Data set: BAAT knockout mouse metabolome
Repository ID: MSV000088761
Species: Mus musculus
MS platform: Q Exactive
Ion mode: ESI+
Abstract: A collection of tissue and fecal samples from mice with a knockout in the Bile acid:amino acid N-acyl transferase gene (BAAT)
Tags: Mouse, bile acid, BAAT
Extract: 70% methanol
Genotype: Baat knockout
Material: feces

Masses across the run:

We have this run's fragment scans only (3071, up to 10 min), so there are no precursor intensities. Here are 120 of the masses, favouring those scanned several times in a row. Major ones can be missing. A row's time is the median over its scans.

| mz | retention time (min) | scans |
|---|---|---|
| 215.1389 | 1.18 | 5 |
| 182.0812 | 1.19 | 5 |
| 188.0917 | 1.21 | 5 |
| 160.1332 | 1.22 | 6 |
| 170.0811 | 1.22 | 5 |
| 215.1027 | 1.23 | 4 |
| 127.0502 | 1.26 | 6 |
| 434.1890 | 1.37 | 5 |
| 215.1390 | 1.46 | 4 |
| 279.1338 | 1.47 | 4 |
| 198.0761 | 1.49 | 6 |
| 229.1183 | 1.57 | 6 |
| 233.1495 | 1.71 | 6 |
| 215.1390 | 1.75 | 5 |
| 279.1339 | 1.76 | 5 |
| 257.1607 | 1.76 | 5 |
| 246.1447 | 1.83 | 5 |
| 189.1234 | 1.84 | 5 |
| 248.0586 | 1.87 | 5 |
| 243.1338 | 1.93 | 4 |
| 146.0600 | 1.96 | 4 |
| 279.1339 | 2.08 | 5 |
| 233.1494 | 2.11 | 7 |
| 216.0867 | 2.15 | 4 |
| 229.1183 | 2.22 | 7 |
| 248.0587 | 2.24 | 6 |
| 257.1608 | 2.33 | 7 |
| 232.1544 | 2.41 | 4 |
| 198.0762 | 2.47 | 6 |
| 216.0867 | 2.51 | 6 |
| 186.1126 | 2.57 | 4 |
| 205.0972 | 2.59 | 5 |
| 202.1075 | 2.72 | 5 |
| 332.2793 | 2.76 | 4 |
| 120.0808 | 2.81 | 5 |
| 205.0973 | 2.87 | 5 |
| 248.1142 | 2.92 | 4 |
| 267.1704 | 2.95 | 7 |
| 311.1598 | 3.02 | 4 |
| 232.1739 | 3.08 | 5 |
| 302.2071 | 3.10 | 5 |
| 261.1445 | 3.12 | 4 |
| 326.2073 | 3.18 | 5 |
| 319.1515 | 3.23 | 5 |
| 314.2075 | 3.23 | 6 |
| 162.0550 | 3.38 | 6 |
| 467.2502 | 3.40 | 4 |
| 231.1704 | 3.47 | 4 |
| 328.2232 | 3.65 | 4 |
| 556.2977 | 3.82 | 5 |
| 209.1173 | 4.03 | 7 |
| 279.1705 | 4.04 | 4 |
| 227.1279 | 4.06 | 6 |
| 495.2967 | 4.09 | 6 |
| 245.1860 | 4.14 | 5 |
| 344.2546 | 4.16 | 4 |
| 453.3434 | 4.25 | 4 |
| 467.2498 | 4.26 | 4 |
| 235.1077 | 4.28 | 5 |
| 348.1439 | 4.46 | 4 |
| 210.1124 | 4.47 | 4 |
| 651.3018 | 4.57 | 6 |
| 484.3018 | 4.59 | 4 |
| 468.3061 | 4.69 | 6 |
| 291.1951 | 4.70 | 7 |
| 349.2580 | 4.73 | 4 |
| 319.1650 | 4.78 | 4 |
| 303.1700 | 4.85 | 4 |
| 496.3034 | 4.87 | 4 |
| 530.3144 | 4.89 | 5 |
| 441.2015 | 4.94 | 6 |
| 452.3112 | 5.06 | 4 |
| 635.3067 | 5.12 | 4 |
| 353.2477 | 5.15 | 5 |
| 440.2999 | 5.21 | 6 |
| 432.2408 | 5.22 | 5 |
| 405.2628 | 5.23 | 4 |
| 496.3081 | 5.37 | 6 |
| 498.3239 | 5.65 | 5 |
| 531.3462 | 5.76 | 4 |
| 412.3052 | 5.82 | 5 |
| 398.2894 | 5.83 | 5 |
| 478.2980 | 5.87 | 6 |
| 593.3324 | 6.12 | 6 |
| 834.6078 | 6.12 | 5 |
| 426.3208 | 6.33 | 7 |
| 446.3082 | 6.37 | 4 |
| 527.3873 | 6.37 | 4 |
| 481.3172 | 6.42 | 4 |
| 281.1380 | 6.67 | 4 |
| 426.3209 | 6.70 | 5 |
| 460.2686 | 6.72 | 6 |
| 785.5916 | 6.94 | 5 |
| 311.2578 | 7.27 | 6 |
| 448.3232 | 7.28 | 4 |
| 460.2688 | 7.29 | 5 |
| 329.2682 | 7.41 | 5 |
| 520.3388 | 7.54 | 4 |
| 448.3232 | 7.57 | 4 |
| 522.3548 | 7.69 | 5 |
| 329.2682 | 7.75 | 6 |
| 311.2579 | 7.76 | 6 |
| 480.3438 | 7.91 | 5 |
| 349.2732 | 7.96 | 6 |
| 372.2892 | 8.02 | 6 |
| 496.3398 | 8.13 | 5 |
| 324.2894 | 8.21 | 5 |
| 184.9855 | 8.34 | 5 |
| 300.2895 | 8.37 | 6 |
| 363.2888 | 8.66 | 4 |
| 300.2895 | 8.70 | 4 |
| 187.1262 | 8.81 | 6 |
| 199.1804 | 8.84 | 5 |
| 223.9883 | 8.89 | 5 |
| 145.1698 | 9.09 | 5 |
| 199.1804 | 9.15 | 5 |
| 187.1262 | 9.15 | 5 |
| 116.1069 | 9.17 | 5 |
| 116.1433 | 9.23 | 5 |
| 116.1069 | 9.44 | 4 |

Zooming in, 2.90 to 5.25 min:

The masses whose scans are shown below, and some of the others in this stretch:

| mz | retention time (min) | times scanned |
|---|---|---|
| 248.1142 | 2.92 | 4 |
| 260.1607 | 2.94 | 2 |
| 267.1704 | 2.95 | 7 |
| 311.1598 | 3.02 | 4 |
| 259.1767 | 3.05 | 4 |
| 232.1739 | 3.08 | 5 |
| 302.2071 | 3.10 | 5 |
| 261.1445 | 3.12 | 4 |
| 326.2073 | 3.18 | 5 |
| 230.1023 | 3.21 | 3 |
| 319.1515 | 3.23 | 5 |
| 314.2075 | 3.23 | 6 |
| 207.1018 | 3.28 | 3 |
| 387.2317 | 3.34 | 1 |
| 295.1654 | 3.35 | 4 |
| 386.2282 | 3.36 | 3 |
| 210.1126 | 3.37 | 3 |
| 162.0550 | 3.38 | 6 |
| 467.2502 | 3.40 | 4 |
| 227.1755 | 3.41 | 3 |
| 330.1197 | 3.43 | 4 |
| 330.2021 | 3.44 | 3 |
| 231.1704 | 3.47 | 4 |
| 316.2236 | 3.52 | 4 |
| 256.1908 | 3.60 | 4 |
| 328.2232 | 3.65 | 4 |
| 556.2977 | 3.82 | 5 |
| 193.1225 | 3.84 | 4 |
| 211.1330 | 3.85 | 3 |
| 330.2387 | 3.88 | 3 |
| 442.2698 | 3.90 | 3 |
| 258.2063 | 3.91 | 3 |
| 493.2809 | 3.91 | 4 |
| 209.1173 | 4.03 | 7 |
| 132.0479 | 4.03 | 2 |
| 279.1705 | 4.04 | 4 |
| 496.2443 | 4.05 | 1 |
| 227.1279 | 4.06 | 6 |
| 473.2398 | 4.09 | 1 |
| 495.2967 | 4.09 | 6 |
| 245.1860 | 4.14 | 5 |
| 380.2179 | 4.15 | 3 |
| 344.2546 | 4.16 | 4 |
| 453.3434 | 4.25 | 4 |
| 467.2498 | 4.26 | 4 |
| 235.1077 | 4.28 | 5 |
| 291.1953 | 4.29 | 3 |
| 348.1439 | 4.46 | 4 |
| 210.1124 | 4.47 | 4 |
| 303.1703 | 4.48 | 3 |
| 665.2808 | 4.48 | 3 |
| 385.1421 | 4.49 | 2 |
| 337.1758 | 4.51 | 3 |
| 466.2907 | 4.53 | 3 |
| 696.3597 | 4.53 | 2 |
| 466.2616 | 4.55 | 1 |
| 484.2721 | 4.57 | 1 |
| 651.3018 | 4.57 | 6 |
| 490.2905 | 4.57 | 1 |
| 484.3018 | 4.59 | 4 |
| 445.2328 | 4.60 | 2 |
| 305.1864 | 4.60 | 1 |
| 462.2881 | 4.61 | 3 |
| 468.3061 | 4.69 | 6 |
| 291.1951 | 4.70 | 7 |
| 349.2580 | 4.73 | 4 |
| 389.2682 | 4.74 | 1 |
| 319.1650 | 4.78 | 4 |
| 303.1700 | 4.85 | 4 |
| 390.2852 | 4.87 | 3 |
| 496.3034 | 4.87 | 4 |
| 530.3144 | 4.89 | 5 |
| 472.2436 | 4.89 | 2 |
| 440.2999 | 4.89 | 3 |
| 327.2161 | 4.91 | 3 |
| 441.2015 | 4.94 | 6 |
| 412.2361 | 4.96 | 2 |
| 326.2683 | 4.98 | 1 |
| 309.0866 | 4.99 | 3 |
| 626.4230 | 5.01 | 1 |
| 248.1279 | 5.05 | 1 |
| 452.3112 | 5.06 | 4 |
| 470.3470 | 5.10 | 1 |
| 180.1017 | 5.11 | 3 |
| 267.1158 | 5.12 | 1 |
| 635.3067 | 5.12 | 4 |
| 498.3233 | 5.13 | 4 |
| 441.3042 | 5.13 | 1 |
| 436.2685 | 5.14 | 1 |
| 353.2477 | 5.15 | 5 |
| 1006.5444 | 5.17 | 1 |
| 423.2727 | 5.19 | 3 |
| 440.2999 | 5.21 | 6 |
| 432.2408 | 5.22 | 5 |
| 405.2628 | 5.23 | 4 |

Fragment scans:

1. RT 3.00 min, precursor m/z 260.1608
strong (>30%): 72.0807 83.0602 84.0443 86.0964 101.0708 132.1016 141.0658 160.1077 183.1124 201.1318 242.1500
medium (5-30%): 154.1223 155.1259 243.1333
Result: Ion formula probably C11H22N3O4+. Estimated probability 0.77. Likely class: Carboxylic acids and derivatives.
Fragment ions:
  m/z 243.1333 C11H19N2O4+ loss of NH3
  m/z 242.1500 C11H20N3O3+ loss of H2O
  m/z 183.1124 C9H15N2O2+ loss of C2H7NO2
  m/z 160.1077 C6H14N3O2+
  m/z 154.1223 C9H16NO+
  m/z 141.0658 C6H9N2O2+
  m/z 132.1016 C6H14NO2+
  m/z 101.0708 C4H9N2O+
  m/z 86.0964 C5H12N+
  m/z 84.0443 C4H6NO+
  m/z 83.0602 C4H7N2+
  m/z 72.0807 C4H10N+

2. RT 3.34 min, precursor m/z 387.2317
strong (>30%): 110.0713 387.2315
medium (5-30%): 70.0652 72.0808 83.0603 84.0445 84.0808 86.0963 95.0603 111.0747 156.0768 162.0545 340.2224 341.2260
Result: Ion formula probably C18H32N3O6+. The selected precursor is its M+1 isotope peak. Estimated probability 0.79.

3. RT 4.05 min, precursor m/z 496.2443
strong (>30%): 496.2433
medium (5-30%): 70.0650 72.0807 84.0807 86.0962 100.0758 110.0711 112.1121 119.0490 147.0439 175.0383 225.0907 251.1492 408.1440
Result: C27H34N3O6+; most likely C27H33N3O6 as [M+H]+. No structure assigned. A better scan would help confirm this. Estimated probability 0.81.
Fragment ions:
  m/z 496.2433 precursor
  m/z 408.1440 C23H22NO6+ loss of C4H12N2
  m/z 251.1492 C11H23O6+
  m/z 225.0907 C15H13O2+
  m/z 175.0383 C10H7O3+
  m/z 147.0439 C9H7O2+
  m/z 119.0490 C8H7O+
  m/z 112.1121 C7H14N+
  m/z 110.0711 C5H8N3+
  m/z 100.0758 C5H10NO+
  m/z 86.0962 C5H12N+
  m/z 84.0807 C5H10N+
  m/z 72.0807 C4H10N+
  m/z 70.0650 C4H8N+

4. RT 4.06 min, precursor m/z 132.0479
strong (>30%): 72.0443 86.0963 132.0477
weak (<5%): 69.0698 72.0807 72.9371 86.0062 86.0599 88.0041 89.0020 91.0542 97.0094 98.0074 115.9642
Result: By mass alone: 72.0443 C3H6NO+.

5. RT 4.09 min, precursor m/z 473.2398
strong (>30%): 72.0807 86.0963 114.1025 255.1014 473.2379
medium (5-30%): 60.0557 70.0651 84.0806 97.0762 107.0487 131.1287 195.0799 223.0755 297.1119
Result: C24H33N4O6+; most likely C24H32N4O6 as [M+H]+. No structure assigned. A better scan would help confirm this. Estimated probability 0.87.
Fragment ions:
  m/z 473.2379 precursor
  m/z 297.1119 C18H17O4+
  m/z 255.1014 C16H15O3+
  m/z 223.0755 C15H11O2+
  m/z 195.0799 C14H11O+
  m/z 131.1287 C5H15N4+
  m/z 114.1025 C5H12N3+
  m/z 107.0487 C7H7O+
  m/z 97.0762 C5H9N2+
  m/z 86.0963 C5H12N+
  m/z 84.0806 C5H10N+
  m/z 72.0807 C4H10N+
  m/z 70.0651 C4H8N+

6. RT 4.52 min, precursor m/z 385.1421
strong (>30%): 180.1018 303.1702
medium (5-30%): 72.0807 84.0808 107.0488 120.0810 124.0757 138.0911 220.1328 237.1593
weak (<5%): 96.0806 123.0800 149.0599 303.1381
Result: Ranked ion formulas (unconfirmed): C17H25N2O6S+, score 0.53. The first would be C17H24N2O6S as [M+H]+. Assuming C17H25N2O6S+: peaks explained: 303.1702 C17H23N2O3+, 237.1593 C13H21N2O2+, 220.1328 C13H18NO2+, 180.1018 C10H14NO2+, 138.0911 C8H12NO+, 124.0757 C7H10NO+, 120.0810 C8H10N+, 107.0488 C7H7O+, 84.0808 C5H10N+, 72.0807 C4H10N+.

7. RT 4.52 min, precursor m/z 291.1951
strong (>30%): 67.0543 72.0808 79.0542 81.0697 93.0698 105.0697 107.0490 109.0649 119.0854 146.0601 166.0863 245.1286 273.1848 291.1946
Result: Composition C18H27O3+; not identified further. Estimated probability 1.00.
Fragment ions:
  m/z 291.1946 precursor
  m/z 273.1848 C18H25O2+ loss of H2O
  m/z 119.0854 C9H11+
  m/z 109.0649 C7H9O+
  m/z 107.0490 C7H7O+
  m/z 105.0697 C8H9+
  m/z 93.0698 C7H9+
  m/z 81.0697 C6H9+
  m/z 79.0542 C6H7+
  m/z 67.0543 C5H7+

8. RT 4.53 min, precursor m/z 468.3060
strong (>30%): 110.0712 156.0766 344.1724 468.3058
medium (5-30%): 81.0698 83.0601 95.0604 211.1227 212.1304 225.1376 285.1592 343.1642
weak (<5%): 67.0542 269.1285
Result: C24H42N3O6+; most likely C24H41N3O6 as [M+H]+. No structure assigned. A better scan would help confirm this. Estimated probability 0.74.
Fragment ions:
  m/z 468.3058 precursor
  m/z 225.1376 C15H17N2+
  m/z 211.1227 C14H15N2+
  m/z 156.0766 C6H10N3O2+
  m/z 110.0712 C5H8N3+
  m/z 95.0604 C5H7N2+
  m/z 83.0601 C4H7N2+
  m/z 81.0698 C6H9+
  m/z 67.0542 C5H7+
Ranked candidates for C24H41N3O6 [M+H]+:
  CCCCCCCCC1OOC(CCCCCCCC(=O)NC(Cc2cnc[nH]2)C(=O)O)O1 (in silico) 10%
  CCCCCC(O)C1CC(O)C(CCCCCCCC(=O)NC(Cc2cnc[nH]2)C(=O)O)O1 (in silico) 3%
  other 87%

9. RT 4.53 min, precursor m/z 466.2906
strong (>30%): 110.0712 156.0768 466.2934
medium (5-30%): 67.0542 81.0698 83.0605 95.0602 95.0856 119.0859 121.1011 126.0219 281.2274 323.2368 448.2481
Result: Ion formula probably C24H40N3O6+. A better scan would help confirm this. Estimated probability 0.71.
Fragment ions:
  m/z 466.2934 precursor
  m/z 323.2368 C23H31O+
  m/z 156.0768 C6H10N3O2+
  m/z 119.0859 C9H11+
  m/z 110.0712 C5H8N3+
  m/z 95.0856 C7H11+
  m/z 95.0602 C5H7N2+
  m/z 83.0605 C4H7N2+
  m/z 81.0698 C6H9+
  m/z 67.0542 C5H7+

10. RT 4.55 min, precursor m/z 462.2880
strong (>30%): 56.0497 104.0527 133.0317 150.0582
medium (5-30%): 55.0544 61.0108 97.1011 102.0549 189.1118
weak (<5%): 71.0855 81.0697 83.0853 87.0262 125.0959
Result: Ion formula probably C23H44NO6S+. Estimated probability 0.72.
Fragment ions:
  m/z 189.1118 C9H17O4+
  m/z 150.0582 C5H12NO2S+
  m/z 133.0317 C5H9O2S+
  m/z 125.0959 C8H13O+
  m/z 104.0527 C4H10NS+
  m/z 102.0549 C4H8NO2+
  m/z 97.1011 C7H13+
  m/z 87.0262 C4H7S+
  m/z 83.0853 C6H11+
  m/z 71.0855 C5H11+
  m/z 61.0108 C2H5S+
  m/z 56.0497 C3H6N+
  m/z 55.0544 C4H7+

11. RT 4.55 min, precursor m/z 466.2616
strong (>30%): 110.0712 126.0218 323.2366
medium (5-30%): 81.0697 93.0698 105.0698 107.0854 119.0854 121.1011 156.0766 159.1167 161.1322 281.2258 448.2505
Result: Ion formula probably C25H40NO5S+. Estimated probability 0.70. Likely class: Steroids and steroid derivatives.
Fragment ions:
  m/z 448.2505 C25H38NO4S+ loss of H2O
  m/z 323.2366 C23H31O+
  m/z 281.2258 C21H29+
  m/z 161.1322 C12H17+
  m/z 159.1167 C12H15+
  m/z 126.0218 C2H8NO3S+
  m/z 119.0854 C9H11+
  m/z 107.0854 C8H11+
  m/z 105.0698 C8H9+
  m/z 93.0698 C7H9+
  m/z 81.0697 C6H9+

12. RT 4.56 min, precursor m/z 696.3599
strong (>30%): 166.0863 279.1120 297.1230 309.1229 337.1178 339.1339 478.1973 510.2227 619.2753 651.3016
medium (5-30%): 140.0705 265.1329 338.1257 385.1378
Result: Losses from the precursor: C2H7N to 651.3016. By mass alone: 166.0863 C9H12NO2+, 140.0705 C7H10NO2+.

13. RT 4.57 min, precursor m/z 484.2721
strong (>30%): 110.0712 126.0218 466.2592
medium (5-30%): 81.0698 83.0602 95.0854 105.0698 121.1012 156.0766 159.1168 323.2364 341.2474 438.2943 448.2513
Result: Composition C25H42NO6S+; not identified further. Estimated probability 1.00. Likely class: Steroids and steroid derivatives.
Fragment ions:
  m/z 448.2513 C25H38NO4S+ loss of 2 H2O
  m/z 341.2474 C23H33O2+
  m/z 323.2364 C23H31O+
  m/z 159.1168 C12H15+
  m/z 126.0218 C2H8NO3S+
  m/z 105.0698 C8H9+
  m/z 95.0854 C7H11+
  m/z 81.0698 C6H9+
Ranked candidates:
  CC(CC(=O)NCCS(=O)(=O)O)C1CCC2C3C(O)CC4CC(=O)CCC4(C)C3CCC12C as [M+H]+ (in silico) 9%
  CC(CC(=O)NCCS(=O)(=O)O)C1CCC2C3C(O)C(O)C4CC(O)CCC4(C)C3CCC12C as [M+H-H2O]+ (in silico) 3%
  other 88%

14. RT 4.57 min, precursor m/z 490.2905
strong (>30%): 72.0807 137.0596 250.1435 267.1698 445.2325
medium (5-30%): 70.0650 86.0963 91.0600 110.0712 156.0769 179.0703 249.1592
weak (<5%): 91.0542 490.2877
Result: Losses from the precursor: C2H7N to 445.2325. Ranked ion formulas (unconfirmed): C26H40N3O6+, score 0.54. Assuming C26H40N3O6+: assigned ions: 445.2325 C24H33N2O6+, 267.1698 C14H23N2O3+, 250.1435 C14H20NO3+, 249.1592 C14H21N2O2+, 179.0703 C10H11O3+, 156.0769 C6H10N3O2+, 137.0596 C8H9O2+, 110.0712 C5H8N3+, 91.0542 C7H7+, 86.0963 C5H12N+, 72.0807 C4H10N+, 70.0650 C4H8N+.

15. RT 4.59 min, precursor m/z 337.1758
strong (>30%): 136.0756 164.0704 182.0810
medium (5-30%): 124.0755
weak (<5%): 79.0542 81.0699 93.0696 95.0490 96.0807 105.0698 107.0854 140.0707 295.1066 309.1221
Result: Ion formula probably C17H25N2O5+. This ion alone may not settle the call. Estimated probability 0.84.
Fragment ions:
  m/z 182.0810 C9H12NO3+
  m/z 164.0704 C9H10NO2+
  m/z 136.0756 C8H10NO+
  m/z 124.0755 C7H10NO+
  m/z 96.0807 C6H10N+

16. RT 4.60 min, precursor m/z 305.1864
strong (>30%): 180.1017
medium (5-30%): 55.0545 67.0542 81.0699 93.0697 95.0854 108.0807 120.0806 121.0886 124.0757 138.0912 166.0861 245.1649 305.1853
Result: Ion formula probably C17H25N2O3+. A better scan would help confirm this. Estimated probability 0.86.
Fragment ions:
  m/z 305.1853 precursor
  m/z 245.1649 C15H21N2O+ loss of C2H4O2
  m/z 180.1017 C10H14NO2+
  m/z 166.0861 C9H12NO2+
  m/z 138.0912 C8H12NO+
  m/z 124.0757 C7H10NO+
  m/z 120.0806 C8H10N+
  m/z 108.0807 C7H10N+
  m/z 95.0854 C7H11+
  m/z 93.0697 C7H9+
  m/z 81.0699 C6H9+
  m/z 67.0542 C5H7+
  m/z 55.0545 C4H7+

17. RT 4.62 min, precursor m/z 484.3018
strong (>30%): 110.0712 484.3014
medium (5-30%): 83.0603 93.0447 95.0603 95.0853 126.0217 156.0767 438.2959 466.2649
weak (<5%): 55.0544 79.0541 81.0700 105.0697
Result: C24H42N3O7+; most likely C24H41N3O7 as [M+H]+. No structure assigned. Estimated probability 0.77. Likely class: Carboxylic acids and derivatives. A better scan would help confirm this.
Fragment ions:
  m/z 484.3014 precursor
  m/z 438.2959 C23H40N3O5+ loss of CH2O2
  m/z 156.0767 C6H10N3O2+
  m/z 110.0712 C5H8N3+
  m/z 105.0697 C8H9+
  m/z 95.0853 C7H11+
  m/z 95.0603 C5H7N2+
  m/z 93.0447 C5H5N2+
  m/z 83.0603 C4H7N2+
  m/z 81.0700 C6H9+
  m/z 79.0541 C6H7+
  m/z 55.0544 C4H7+

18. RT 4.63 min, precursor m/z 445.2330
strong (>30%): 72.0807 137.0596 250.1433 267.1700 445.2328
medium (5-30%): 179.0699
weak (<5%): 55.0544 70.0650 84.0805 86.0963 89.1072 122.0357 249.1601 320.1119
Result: [M+H]+ of C24H32N2O6; best candidate, uncertain: JBIR-94, COc1cc(CCC(=O)NCCCCNC(=O)CCc2ccc(O)c(OC)c2)ccc1O. Estimated probability 0.68. Likely class: Phenols.
Fragment ions:
  m/z 445.2328 precursor
  m/z 267.1700 C14H23N2O3+
  m/z 250.1433 C14H20NO3+
  m/z 179.0699 C10H11O3+
  m/z 137.0596 C8H9O2+
  m/z 86.0963 C5H12N+
  m/z 72.0807 C4H10N+
Ranked candidates for C24H32N2O6 [M+H]+:
  JBIR-94, COc1cc(CCC(=O)NCCCCNC(=O)CCc2ccc(O)c(OC)c2)ccc1O 68%
  other 32%

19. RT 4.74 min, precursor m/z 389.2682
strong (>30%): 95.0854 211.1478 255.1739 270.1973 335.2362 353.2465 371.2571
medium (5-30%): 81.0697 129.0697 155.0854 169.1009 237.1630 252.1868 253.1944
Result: C24H37O4+; most likely C24H40O6 as [M+H-2H2O]+. No structure assigned. Estimated probability 0.80. Likely class: Steroids and steroid derivatives.
Fragment ions:
  m/z 371.2571 C24H35O3+ loss of H2O
  m/z 353.2465 C24H33O2+ loss of 2 H2O
  m/z 335.2362 C24H31O+ loss of 3 H2O
  m/z 270.1973 C19H26O+•
  m/z 255.1739 C18H23O+
  m/z 253.1944 C19H25+
  m/z 252.1868 C19H24+•
  m/z 211.1478 C16H19+
  m/z 169.1009 C13H13+
  m/z 155.0854 C12H11+
  m/z 129.0697 C10H9+
  m/z 95.0854 C7H11+
  m/z 81.0697 C6H9+
Ranked candidates:
  3beta,7alpha,12alpha-Trihydroxychol-5-en-24-oic Acid, CC(CCC(=O)O)C1CCC2C3C(O)C=C4CC(O)CCC4(C)C3CC(O)C12C as [M+H-H2O]+ 11%
  CC(CCC(=O)O)C1CCC2C3C(O)C(O)C4CC(O)CCC4(C)C3CC(O)C12C as [M+H-2H2O]+ 5%
  CC(CCC(=O)O)C1CCC2C3C(=O)C(O)C4CC(O)CCC4(C)C3CCC12C as [M+H-H2O]+ 4%
  other 80%

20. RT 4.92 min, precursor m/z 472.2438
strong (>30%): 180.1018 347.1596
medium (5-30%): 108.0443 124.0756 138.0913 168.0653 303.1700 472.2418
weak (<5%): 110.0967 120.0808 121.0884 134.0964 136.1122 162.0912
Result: Ion formula probably C25H34N3O6+. This ion alone may not settle the call. Estimated probability 0.87.
Fragment ions:
  m/z 472.2418 precursor
  m/z 347.1596 C18H23N2O5+
  m/z 303.1700 C17H23N2O3+
  m/z 180.1018 C10H14NO2+
  m/z 168.0653 C8H10NO3+
  m/z 138.0913 C8H12NO+
  m/z 124.0756 C7H10NO+
  m/z 120.0808 C8H10N+
  m/z 108.0443 C6H6NO+

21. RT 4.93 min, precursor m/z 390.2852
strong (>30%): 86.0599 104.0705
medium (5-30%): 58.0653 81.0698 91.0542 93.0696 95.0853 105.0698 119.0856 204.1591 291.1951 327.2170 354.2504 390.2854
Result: Ion formula probably C20H40NO6+. A better scan would help confirm this. Estimated probability 0.73.
Fragment ions:
  m/z 390.2854 precursor
  m/z 327.2170 C18H31O5+
  m/z 291.1951 C18H27O3+
  m/z 204.1591 C10H22NO3+
  m/z 119.0856 C9H11+
  m/z 105.0698 C8H9+
  m/z 104.0705 C4H10NO2+
  m/z 95.0853 C7H11+
  m/z 93.0696 C7H9+
  m/z 91.0542 C7H7+
  m/z 86.0599 C4H8NO+
  m/z 81.0698 C6H9+
  m/z 58.0653 C3H8N+

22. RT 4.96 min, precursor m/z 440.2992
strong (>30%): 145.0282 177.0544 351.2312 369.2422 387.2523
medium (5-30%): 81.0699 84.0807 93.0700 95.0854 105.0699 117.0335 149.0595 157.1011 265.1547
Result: C24H42NO6+; most likely C24H38O6 as [M+NH4]+. No structure assigned. Estimated probability 0.87. Likely class: Steroids and steroid derivatives. A better scan would help confirm this.
Fragment ions:
  m/z 387.2523 C24H35O4+ loss of 2 H2O + NH3
  m/z 369.2422 C24H33O3+
  m/z 351.2312 C24H31O2+
  m/z 177.0544 C10H9O3+
  m/z 157.1011 C12H13+
  m/z 149.0595 C9H9O2+
  m/z 145.0282 C9H5O2+
  m/z 117.0335 C8H5O+
  m/z 105.0699 C8H9+
  m/z 95.0854 C7H11+
  m/z 93.0700 C7H9+
  m/z 81.0699 C6H9+
Ranked candidates for C24H38O6 [M+NH4]+:
  CC(C=CC(=O)O)C1CCC2C3C(O)C(O)C4CC(O)CCC4(C)C3CC(O)C12C 12%
  CC(CCC(=O)O)C1CCC2C3C(O)CC4CC(=O)C(O)CC4(C)C3CC(O)C12C 4%
  CC(CCC(=O)O)C1CCC2C3C(O)CC4CC(O)CCC4(C)C3(O)CC(=O)C12C 4%
  CC(CCC(=O)O)C1CCC2C3C(O)CC4CC(O)CCC4(C)C3C(O)C(=O)C12C 3%
  Monoketocholic acid, CC(CCC(=O)O)C1CCC2C3C(O)CC4CC(O)CC(=O)C4(C)C3CC(O)C12C 3%
  other 74%

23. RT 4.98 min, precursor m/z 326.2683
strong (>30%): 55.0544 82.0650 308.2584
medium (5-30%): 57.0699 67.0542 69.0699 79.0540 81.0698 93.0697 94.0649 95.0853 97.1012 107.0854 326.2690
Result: Tentatively the lipid SPB 19:3;O3 (C19H35NO3, [M+H]+). Estimated probability 0.75.
Fragment ions:
  m/z 326.2690 precursor
  m/z 308.2584 C19H34NO2+ loss of H2O
  m/z 107.0854 C8H11+
  m/z 97.1012 C7H13+
  m/z 95.0853 C7H11+
  m/z 94.0649 C6H8N+
  m/z 93.0697 C7H9+
  m/z 82.0650 C5H8N+
  m/z 81.0698 C6H9+
  m/z 79.0540 C6H7+
  m/z 69.0699 C5H9+
  m/z 67.0542 C5H7+
  m/z 57.0699 C4H9+
  m/z 55.0544 C4H7+

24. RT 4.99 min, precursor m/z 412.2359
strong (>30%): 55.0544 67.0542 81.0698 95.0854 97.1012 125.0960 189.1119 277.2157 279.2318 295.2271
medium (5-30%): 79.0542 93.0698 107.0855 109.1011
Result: C18H38NO7S+; most likely C18H34O7S as [M+NH4]+. No structure assigned. Estimated probability 0.85.
Fragment ions:
  m/z 189.1119 C9H17O4+
  m/z 125.0960 C8H13O+
  m/z 109.1011 C8H13+
  m/z 107.0855 C8H11+
  m/z 97.1012 C7H13+
  m/z 95.0854 C7H11+
  m/z 93.0698 C7H9+
  m/z 81.0698 C6H9+
  m/z 79.0542 C6H7+
  m/z 67.0542 C5H7+
  m/z 55.0544 C4H7+

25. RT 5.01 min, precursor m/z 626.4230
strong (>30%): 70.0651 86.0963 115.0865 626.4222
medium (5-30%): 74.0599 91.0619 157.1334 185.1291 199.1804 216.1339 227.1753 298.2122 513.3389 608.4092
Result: C30H56N7O7+; most likely C30H55N7O7 as [M+H]+. No structure assigned. Estimated probability 0.76. Likely class: Carboxylic acids and derivatives.
Fragment ions:
  m/z 626.4222 precursor
  m/z 513.3389 C24H45N6O6+
  m/z 298.2122 C15H28N3O3+
  m/z 227.1753 C12H23N2O2+
  m/z 216.1339 C9H18N3O3+
  m/z 199.1804 C11H23N2O+
  m/z 185.1291 C9H17N2O2+
  m/z 157.1334 C8H17N2O+
  m/z 115.0865 C5H11N2O+
  m/z 86.0963 C5H12N+
  m/z 74.0599 C3H8NO+
  m/z 70.0651 C4H8N+

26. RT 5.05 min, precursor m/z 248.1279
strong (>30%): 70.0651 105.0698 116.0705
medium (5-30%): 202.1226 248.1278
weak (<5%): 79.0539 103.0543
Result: [M+H]+ of C14H17NO3; best candidate, uncertain: 1-(3-phenylpropanoyl)pyrrolidine-2-carboxylic acid, O=C(O)C1CCCN1C(=O)CCc1ccccc1. Estimated probability 0.69. Likely class: Carboxylic acids and derivatives.
Fragment ions:
  m/z 248.1278 precursor
  m/z 202.1226 C13H16NO+ loss of CH2O2
  m/z 116.0705 C5H10NO2+
  m/z 105.0698 C8H9+
  m/z 70.0651 C4H8N+
Ranked candidates for C14H17NO3 [M+H]+:
  1-(3-phenylpropanoyl)pyrrolidine-2-carboxylic acid, O=C(O)C1CCCN1C(=O)CCc1ccccc1 69%
  other 31%

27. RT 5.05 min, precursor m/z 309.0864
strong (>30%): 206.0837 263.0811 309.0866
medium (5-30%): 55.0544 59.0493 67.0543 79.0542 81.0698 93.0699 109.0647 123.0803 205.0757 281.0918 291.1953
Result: Likely Flazin, O=C(O)c1cc2c([nH]c3ccccc32)c(-c2ccc(CO)o2)n1 (C17H12N2O4, [M+H]+). Estimated probability 0.71. Likely class: Harmala alkaloids.
Fragment ions:
  m/z 309.0866 precursor
  m/z 281.0918 C16H13N2O3+ loss of CO
  m/z 263.0811 C16H11N2O2+ loss of CH2O2
  m/z 206.0837 C14H10N2+•
  m/z 205.0757 C14H9N2+
  m/z 79.0542 C6H7+
  m/z 67.0543 C5H7+
Ranked candidates for C17H12N2O4 [M+H]+:
  Flazin, O=C(O)c1cc2c([nH]c3ccccc32)c(-c2ccc(CO)o2)n1 71%
  other 29%

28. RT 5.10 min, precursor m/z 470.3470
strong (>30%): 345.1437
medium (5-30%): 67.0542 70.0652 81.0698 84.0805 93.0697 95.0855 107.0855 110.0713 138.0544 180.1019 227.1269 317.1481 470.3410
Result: Ion formula probably C26H48NO6+. Some main peaks are unassigned, so the spectrum may be mixed.

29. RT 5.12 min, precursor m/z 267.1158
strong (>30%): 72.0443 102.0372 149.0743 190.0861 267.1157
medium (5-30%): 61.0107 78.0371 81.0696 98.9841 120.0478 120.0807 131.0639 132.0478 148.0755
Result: Likely 3-[(2-phenylacetyl)amino]-N-(2-sulfanylethyl)propanamide, O=C(CCNC(=O)Cc1ccccc1)NCCS (C13H18N2O2S, [M+H]+). Estimated probability 0.72.
Fragment ions:
  m/z 267.1157 precursor
  m/z 190.0861 C11H12NO2+ (piece *C(=O)CCNC(=O)Cc1ccccc1)
  m/z 149.0743 C5H13N2OS+ (piece *NCCC(=O)NCCS)
  m/z 148.0755 C9H10NO+ (piece *CNC(=O)Cc1ccccc1)
  m/z 132.0478 C5H10NOS+ (piece *CCC(=O)NCCS)
  m/z 131.0639 C5H11N2S+
  m/z 120.0807 C8H10N+
  m/z 120.0478 C4H10NOS+ (piece *CC(=O)NCCS)
  m/z 102.0372 C4H8NS+
  m/z 81.0696 C6H9+
  m/z 78.0371 C2H8NS+
  m/z 72.0443 C3H6NO+
  m/z 61.0107 C2H5S+
Ranked candidates for C13H18N2O2S [M+H]+:
  3-[(2-phenylacetyl)amino]-N-(2-sulfanylethyl)propanamide, O=C(CCNC(=O)Cc1ccccc1)NCCS 72%
  other 28%

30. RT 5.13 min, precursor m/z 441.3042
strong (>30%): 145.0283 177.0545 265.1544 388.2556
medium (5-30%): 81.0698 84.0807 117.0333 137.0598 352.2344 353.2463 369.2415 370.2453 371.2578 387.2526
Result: Ion formula probably C24H42NO6+. The selected precursor is its M+1 isotope peak. Estimated probability 0.60.

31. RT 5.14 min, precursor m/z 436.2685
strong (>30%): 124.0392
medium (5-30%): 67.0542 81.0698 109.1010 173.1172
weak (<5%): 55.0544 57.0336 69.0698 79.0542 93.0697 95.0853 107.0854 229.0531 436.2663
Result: Ion formula probably C24H38NO6+. The call may need more than this one scan. Estimated probability 0.58.
Fragment ions:
  m/z 436.2663 precursor
  m/z 173.1172 C9H17O3+
  m/z 109.1010 C8H13+
  m/z 81.0698 C6H9+
  m/z 67.0542 C5H7+
  m/z 55.0544 C4H7+

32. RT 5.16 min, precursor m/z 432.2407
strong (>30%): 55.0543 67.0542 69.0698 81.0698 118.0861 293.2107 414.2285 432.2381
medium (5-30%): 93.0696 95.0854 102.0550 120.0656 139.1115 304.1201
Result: By mass alone: 139.1115 C9H15O+, 120.0656 C4H10NO3+, 118.0861 C5H12NO2+, 102.0550 C4H8NO2+, 95.0854 C7H11+, 93.0696 C7H9+, 81.0698 C6H9+, 69.0698 C5H9+, 67.0542 C5H7+, 55.0543 C4H7+.

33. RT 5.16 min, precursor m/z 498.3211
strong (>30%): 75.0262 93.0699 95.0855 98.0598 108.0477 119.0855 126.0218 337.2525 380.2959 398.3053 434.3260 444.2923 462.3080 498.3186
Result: By mass alone: 119.0855 C9H11+, 98.0598 C5H8NO+, 95.0855 C7H11+, 93.0699 C7H9+.

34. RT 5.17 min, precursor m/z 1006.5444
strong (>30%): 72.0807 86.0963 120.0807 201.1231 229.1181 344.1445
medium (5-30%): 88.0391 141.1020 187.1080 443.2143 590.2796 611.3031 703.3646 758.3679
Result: C47H76N9O15+; most likely C47H75N9O15 as [M+H]+. No structure assigned. Estimated probability 0.71.
Fragment ions:
  m/z 344.1445 C14H22N3O7+
  m/z 229.1181 C10H17N2O4+
  m/z 201.1231 C9H17N2O3+
  m/z 187.1080 C8H15N2O3+
  m/z 141.1020 C7H13N2O+
  m/z 120.0807 C8H10N+
  m/z 88.0391 C3H6NO2+
  m/z 86.0963 C5H12N+
  m/z 72.0807 C4H10N+

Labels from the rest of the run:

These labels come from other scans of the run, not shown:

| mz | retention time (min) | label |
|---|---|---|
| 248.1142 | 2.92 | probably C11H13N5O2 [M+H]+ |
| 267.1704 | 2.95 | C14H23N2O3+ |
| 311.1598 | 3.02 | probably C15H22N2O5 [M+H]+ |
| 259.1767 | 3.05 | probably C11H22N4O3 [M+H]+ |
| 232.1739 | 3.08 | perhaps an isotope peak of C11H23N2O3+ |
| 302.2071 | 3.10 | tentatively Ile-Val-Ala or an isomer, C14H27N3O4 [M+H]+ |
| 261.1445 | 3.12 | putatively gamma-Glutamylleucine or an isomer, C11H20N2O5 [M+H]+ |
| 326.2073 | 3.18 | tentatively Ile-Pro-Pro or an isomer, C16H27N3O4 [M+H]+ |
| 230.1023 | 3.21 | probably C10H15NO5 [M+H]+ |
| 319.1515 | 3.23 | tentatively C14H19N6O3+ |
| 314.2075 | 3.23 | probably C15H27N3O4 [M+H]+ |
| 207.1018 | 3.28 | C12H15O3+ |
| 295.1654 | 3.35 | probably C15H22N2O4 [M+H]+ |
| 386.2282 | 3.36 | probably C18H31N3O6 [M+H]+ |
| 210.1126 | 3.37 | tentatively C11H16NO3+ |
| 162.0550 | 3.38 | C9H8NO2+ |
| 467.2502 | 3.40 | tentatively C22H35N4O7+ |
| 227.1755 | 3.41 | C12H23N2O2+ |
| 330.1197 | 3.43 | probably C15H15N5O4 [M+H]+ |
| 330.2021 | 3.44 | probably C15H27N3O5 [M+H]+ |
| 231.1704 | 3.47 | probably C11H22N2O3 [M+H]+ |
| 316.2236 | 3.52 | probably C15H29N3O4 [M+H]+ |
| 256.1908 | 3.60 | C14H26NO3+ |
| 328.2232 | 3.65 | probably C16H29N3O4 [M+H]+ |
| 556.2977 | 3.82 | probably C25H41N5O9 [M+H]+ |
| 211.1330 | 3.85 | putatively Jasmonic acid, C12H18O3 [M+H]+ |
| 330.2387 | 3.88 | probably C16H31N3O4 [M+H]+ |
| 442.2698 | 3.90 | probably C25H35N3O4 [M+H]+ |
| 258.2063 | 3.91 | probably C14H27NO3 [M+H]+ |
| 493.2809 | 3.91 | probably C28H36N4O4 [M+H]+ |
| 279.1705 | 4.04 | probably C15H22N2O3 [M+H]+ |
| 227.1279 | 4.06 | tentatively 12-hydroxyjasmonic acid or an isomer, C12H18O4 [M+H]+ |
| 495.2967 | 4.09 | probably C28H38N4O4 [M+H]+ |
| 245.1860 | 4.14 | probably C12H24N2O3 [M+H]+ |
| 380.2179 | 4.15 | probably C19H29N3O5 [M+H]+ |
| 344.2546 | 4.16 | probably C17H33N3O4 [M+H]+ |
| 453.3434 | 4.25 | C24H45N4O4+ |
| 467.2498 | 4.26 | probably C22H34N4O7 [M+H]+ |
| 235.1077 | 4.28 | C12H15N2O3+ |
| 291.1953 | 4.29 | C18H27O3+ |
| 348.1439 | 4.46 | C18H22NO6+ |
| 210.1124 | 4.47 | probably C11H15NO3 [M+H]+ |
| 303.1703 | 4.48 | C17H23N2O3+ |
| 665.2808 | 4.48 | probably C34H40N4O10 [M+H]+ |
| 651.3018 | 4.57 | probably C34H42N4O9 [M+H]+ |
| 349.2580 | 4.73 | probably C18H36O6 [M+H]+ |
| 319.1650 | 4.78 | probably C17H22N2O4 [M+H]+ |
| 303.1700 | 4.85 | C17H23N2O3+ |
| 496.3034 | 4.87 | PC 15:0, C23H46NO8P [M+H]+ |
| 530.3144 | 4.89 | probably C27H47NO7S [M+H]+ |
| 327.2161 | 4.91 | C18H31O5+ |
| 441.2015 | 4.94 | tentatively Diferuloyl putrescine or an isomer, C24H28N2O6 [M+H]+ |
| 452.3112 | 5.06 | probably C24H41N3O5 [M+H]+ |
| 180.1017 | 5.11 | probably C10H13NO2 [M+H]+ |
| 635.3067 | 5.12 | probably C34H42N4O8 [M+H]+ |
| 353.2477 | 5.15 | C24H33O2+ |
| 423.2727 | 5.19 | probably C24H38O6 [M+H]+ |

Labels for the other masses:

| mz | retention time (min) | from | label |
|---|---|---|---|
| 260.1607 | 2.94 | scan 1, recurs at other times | tentatively C11H22N3O4+ (perhaps background, or a peak's tail) |
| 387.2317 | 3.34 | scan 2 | perhaps an isotope peak of C18H32N3O6+ |
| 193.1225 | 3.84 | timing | probably [M+H-H2O]+ of the molecule that gives 211.1330 (putatively Jasmonic acid) |
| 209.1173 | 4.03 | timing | probably [M+H-H2O]+ of the molecule that gives 227.1279 (tentatively 12-hydroxyjasmonic acid or an isomer) |
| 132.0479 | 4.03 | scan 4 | unlabelled |
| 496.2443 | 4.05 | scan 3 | probably C27H33N3O6 [M+H]+ |
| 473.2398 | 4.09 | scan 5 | probably C24H32N4O6 [M+H]+ |
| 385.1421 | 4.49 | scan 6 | unlabelled |
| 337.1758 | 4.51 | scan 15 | tentatively C17H25N2O5+ |
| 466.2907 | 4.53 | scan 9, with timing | probably [M+H-H2O]+ of the molecule that gives 484.3018 (C24H41N3O7) |
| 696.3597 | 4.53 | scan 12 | unlabelled |
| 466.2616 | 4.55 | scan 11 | tentatively C25H40NO5S+ |
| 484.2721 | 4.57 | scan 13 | C25H42NO6S+ |
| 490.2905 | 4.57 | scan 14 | unlabelled |
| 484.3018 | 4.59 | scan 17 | probably C24H41N3O7 [M+H]+ |
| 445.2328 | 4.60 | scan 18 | tentatively JBIR-94, C24H32N2O6 [M+H]+ |
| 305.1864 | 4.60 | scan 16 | tentatively C17H25N2O3+ |
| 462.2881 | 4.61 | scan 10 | tentatively C23H44NO6S+ |
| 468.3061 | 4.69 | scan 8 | probably C24H41N3O6 [M+H]+ |
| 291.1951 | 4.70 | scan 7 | C18H27O3+ |
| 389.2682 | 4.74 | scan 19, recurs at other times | probably C24H40O6 [M+H-2H2O]+ (perhaps background, or a peak's tail) |
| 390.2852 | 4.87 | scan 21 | tentatively C20H40NO6+ |
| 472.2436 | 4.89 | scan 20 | tentatively C25H34N3O6+ |
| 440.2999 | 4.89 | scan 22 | probably C24H38O6 [M+NH4]+ |
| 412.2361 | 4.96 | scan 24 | probably C18H34O7S [M+NH4]+ |
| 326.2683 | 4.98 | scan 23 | tentatively SPB 19:3;O3, C19H35NO3 [M+H]+ |
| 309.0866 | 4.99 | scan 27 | likely Flazin, C17H12N2O4 [M+H]+ |
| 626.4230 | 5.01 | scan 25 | probably C30H55N7O7 [M+H]+ |
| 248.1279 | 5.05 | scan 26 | tentatively 1-(3-phenylpropanoyl)pyrrolidine-2-carboxylic acid, C14H17NO3 [M+H]+ |
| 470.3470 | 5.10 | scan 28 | tentatively C26H48NO6+ (the spectrum may be mixed) |
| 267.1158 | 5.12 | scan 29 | likely 3-[(2-phenylacetyl)amino]-N-(2-sulfanylethyl)propanamide, C13H18N2O2S [M+H]+ |
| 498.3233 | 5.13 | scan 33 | unlabelled |
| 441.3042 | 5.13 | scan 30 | perhaps an isotope peak of C24H42NO6+ |
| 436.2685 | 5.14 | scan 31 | tentatively C24H38NO6+ |
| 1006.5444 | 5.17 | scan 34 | probably C47H75N9O15 [M+H]+ |
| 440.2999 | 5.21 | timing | probably [M+NH4]+ of the molecule that gives 423.2727 (C24H38O6) |
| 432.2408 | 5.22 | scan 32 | unlabelled |
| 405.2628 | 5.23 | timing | probably [M+H-H2O]+ of the molecule that gives 423.2727 (C24H38O6) |

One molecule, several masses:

- At 3.85 min, 2 masses probably come from one molecule, putatively Jasmonic acid (C12H18O3): 211.1330 [M+H]+ and 193.1225 [M+H-H2O]+.
- At 4.06 min, 2 masses probably come from one molecule, tentatively 12-hydroxyjasmonic acid or an isomer (C12H18O4): 227.1279 [M+H]+ and 209.1173 [M+H-H2O]+.
- At 4.59 min, 2 masses probably come from one molecule, C24H41N3O7: 484.3018 [M+H]+ and 466.2907 [M+H-H2O]+.
- At 5.19 min, 3 masses probably come from one molecule, C24H38O6: 423.2727 [M+H]+, 440.2999 [M+NH4]+ and 405.2628 [M+H-H2O]+.